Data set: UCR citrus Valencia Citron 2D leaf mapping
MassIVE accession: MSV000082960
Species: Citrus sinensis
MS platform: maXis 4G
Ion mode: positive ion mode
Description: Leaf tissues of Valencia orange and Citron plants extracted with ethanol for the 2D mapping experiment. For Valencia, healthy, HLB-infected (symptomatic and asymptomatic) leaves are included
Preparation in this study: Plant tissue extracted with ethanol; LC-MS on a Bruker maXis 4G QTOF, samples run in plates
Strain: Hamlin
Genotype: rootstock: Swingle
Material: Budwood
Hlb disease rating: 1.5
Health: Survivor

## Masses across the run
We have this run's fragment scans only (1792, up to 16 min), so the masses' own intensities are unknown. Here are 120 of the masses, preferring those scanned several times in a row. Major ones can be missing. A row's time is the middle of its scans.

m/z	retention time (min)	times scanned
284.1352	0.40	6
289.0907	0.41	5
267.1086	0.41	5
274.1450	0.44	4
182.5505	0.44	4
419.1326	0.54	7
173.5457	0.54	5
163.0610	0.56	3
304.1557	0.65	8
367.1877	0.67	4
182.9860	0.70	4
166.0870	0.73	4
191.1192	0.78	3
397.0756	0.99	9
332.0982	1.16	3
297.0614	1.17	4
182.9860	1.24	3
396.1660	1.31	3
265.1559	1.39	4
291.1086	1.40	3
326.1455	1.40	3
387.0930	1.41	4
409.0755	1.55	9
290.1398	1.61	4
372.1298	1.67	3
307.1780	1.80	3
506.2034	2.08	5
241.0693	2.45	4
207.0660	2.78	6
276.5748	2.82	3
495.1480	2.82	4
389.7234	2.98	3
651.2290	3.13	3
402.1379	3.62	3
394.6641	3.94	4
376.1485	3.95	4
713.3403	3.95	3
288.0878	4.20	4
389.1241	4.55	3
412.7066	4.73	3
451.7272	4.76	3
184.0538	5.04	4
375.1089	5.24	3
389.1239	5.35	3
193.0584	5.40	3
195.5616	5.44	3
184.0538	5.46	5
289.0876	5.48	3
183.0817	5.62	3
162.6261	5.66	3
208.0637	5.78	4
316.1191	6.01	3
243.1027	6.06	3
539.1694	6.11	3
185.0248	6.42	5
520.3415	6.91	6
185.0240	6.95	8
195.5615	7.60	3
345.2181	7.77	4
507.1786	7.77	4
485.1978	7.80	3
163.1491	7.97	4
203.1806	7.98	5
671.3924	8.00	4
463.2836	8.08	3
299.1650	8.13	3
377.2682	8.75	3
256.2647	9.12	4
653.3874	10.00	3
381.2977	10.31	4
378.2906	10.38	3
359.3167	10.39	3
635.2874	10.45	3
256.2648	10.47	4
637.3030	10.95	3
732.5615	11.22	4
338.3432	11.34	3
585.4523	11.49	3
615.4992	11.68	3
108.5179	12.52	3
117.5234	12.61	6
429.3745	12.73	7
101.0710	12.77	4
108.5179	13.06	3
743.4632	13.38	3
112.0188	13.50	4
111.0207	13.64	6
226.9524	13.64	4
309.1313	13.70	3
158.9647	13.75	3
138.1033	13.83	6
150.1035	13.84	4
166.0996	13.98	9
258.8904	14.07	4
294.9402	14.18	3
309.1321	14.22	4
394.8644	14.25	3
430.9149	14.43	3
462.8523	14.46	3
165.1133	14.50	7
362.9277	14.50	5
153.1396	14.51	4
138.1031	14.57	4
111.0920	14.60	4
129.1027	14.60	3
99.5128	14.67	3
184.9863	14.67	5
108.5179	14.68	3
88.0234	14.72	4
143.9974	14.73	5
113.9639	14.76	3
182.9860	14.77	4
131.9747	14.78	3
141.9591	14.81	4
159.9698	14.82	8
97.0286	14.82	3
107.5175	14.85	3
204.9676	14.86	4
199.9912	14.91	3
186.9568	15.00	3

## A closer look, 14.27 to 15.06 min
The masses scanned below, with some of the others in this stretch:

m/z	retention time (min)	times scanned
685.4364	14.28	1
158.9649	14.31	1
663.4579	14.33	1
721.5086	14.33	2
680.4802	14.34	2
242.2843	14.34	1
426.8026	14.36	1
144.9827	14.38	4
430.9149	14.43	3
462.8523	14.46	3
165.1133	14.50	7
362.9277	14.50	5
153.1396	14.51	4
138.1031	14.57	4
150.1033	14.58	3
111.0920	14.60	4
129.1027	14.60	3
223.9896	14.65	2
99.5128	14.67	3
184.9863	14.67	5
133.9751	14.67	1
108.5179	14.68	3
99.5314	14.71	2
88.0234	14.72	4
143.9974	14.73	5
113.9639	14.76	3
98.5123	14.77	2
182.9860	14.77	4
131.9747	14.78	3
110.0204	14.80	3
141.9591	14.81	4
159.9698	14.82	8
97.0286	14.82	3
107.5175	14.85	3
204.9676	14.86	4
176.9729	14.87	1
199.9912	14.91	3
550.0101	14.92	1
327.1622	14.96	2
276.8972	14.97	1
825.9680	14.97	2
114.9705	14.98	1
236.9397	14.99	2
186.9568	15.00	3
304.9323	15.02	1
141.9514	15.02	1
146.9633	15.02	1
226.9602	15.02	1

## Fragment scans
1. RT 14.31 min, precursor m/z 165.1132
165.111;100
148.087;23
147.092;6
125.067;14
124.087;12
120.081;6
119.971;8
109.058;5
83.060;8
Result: Mass differences fit NH3 to 148.087. By mass alone: 120.081 C8H10N+. Often a marker: 120.081 (phenylalanine immonium); isomers are possible. Formula: undetermined. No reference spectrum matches.

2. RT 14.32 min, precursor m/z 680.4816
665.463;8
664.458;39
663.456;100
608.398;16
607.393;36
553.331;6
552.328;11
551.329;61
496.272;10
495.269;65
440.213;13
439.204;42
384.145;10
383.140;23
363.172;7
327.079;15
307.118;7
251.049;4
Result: Likely Tris(2,4-di-tert-butylphenyl)phosphate, CC(C)(C)c1ccc(OP(=O)(Oc2ccc(C(C)(C)C)cc2C(C)(C)C)Oc2ccc(C(C)(C)C)cc2C(C)(C)C)c(C(C)(C)C)c1 (C42H63O4P, [M+NH4]+).
Peak formulas, by exact mass:
383.140 C22H24O4P+
439.204 C26H32O4P+
495.269 C30H40O4P+
551.329 C34H48O4P+
552.328 C33H47NO4P+
607.393 C38H56O4P+ loss of C4H11N
663.456 C42H64O4P+ loss of NH3
Structure candidates for C42H63O4P [M+NH4]+, most likely first:
Tris(2,4-di-tert-butylphenyl)phosphate, CC(C)(C)c1ccc(OP(=O)(Oc2ccc(C(C)(C)C)cc2C(C)(C)C)Oc2ccc(C(C)(C)C)cc2C(C)(C)C)c(C(C)(C)C)c1: 0.77
something else: 0.23

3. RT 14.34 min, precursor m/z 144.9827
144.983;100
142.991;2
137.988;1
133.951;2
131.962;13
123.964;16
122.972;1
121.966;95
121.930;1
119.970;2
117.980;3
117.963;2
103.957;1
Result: Likely inorganic or metal-containing ion.

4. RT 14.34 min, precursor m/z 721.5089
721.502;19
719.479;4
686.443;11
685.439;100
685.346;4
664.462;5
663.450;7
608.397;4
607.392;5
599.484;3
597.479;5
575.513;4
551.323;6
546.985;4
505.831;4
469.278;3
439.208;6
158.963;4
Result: Ion formula probably C44H70N2O4P+. This ion alone may not settle the call. Some main peaks are unassigned, so the spectrum may be mixed.

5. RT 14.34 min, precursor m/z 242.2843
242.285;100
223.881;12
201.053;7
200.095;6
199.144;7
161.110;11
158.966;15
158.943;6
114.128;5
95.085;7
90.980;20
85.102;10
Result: Ion formula probably C16H36N+.

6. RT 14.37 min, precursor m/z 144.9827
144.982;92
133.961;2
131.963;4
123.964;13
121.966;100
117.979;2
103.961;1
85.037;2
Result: Likely inorganic or metal-containing ion. A better scan would help confirm this.

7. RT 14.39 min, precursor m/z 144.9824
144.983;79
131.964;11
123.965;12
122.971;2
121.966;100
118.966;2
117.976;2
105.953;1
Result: Likely inorganic or metal-containing ion.

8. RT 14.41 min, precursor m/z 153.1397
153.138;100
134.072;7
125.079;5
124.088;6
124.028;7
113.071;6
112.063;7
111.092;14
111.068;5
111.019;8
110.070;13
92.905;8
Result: Ion formula probably C9H17N2+. A better scan would help confirm this.

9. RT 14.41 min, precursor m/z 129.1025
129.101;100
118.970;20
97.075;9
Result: Ion formula probably C6H13N2O+. A better scan would help confirm this.

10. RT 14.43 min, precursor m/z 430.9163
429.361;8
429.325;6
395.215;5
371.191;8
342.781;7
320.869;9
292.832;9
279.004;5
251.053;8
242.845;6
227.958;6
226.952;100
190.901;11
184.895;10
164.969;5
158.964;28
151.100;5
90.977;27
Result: Likely salt cluster ion.

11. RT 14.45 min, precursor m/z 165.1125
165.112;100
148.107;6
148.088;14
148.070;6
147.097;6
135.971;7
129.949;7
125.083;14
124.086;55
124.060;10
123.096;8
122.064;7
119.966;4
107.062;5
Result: Ion formula probably C8H13N4+. A better scan would help confirm this.

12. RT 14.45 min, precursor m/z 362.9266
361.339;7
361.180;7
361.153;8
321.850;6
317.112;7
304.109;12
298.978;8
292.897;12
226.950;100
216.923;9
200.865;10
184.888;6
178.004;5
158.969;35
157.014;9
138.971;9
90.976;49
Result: Likely salt cluster ion.

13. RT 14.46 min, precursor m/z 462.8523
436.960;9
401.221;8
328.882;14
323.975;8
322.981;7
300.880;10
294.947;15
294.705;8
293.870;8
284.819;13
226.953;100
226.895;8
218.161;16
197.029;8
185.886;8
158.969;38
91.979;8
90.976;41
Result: Likely inorganic or metal-containing ion. A better scan would help confirm this.

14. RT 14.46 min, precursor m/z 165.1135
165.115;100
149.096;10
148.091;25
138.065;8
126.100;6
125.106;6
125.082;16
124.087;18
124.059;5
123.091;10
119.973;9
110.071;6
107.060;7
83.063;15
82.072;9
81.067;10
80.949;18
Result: Composition C8H13N4+; not identified further. A better scan would help confirm this.

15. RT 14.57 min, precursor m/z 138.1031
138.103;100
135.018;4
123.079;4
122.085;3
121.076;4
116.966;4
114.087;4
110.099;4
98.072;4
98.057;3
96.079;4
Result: Likely formula C7H11N3 ([M+H]+, ion C7H12N3+).

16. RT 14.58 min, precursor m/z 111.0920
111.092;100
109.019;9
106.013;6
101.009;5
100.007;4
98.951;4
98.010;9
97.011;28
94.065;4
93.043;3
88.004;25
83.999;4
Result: Ion formula probably C6H11N2+. A better scan would help confirm this.

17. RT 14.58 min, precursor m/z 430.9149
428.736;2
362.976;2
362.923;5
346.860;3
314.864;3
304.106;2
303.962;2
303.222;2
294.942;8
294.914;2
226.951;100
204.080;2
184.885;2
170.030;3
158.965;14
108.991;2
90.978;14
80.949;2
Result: Likely salt cluster ion.

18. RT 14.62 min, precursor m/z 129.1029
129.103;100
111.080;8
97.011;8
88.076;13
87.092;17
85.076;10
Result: Composition C6H13N2O+; not identified further.
Peak formulas, by exact mass:
85.076 C4H9N2+ loss of C2H4O
87.092 C4H11N2+ loss of C2H2O
88.076 C4H10NO+ loss of C2H3N
129.103 C6H13N2O+ precursor

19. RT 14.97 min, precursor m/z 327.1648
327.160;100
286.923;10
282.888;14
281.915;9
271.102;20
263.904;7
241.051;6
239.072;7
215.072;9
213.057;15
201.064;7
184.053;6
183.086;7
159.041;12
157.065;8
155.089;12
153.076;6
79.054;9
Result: Mass differences fit C4H8 to 271.102. Formula: undetermined. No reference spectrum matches.

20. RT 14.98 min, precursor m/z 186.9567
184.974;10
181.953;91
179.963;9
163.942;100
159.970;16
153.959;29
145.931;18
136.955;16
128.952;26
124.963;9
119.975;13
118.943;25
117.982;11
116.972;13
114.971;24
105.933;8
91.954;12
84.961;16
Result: Likely inorganic or metal-containing ion.

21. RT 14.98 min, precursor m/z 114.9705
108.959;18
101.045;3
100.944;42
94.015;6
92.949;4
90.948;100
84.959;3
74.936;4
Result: Likely inorganic or metal-containing ion. A better scan would help confirm this.

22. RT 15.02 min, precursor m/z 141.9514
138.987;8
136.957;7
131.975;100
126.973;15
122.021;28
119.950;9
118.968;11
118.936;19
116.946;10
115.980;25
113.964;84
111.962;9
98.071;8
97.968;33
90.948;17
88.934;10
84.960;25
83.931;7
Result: Likely inorganic or metal-containing ion. A better scan would help confirm this.

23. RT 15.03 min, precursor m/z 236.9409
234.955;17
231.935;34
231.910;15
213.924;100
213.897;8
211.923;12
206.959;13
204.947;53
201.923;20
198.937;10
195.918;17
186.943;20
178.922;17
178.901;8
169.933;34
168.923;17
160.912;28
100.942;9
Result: Likely inorganic or metal-containing ion. A better scan would help confirm this.

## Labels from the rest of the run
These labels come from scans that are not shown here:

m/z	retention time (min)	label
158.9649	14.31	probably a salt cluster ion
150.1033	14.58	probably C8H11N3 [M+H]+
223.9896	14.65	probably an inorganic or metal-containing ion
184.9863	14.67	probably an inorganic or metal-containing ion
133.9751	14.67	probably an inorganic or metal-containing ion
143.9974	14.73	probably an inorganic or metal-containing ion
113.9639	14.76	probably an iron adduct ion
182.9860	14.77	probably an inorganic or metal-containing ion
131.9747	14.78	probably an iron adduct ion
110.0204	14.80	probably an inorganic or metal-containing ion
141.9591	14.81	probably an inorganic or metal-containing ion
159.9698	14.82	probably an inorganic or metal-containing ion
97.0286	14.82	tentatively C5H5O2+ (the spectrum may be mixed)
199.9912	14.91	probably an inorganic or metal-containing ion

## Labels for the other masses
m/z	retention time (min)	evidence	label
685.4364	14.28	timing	probably [M+Na]+ of the molecule that gives 680.4802 (likely Tris(2,4-di-tert-butylphenyl)phosphate), usually a lab contaminant
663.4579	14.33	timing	probably [M+H]+ of the molecule that gives 680.4802 (likely Tris(2,4-di-tert-butylphenyl)phosphate), usually a lab contaminant
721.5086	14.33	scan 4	tentatively C44H70N2O4P+ (the spectrum may be mixed)
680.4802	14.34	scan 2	likely Tris(2,4-di-tert-butylphenyl)phosphate, C42H63O4P [M+NH4]+, usually a lab contaminant
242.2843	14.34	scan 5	tentatively C16H36N+
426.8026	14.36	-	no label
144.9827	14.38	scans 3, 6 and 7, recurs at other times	probably an inorganic or metal-containing ion (perhaps background, or a peak's tail)
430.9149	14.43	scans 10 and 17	probably a salt cluster ion
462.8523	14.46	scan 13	probably an inorganic or metal-containing ion
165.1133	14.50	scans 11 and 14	tentatively C8H13N4+
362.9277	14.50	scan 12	probably a salt cluster ion
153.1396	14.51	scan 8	tentatively C9H17N2+
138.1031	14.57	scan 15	probably C7H11N3 [M+H]+
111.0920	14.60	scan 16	tentatively C6H11N2+
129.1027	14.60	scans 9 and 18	tentatively C6H13N2O+
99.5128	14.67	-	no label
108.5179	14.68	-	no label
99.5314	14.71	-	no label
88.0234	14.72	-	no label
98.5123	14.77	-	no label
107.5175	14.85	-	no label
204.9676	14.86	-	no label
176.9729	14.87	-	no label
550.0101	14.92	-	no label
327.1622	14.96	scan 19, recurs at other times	no label (perhaps background, or a peak's tail)
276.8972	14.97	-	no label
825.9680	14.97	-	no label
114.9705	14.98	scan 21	probably an inorganic or metal-containing ion
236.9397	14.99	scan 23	probably an inorganic or metal-containing ion
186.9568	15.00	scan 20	probably an inorganic or metal-containing ion
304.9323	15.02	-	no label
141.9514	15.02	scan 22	probably an inorganic or metal-containing ion
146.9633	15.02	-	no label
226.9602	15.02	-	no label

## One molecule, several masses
- At 14.34 min, 3 masses probably come from one molecule, likely Tris(2,4-di-tert-butylphenyl)phosphate (C42H63O4P), usually a lab contaminant: 680.4802 [M+NH4]+, 663.4579 [M+H]+ and 685.4364 [M+Na]+.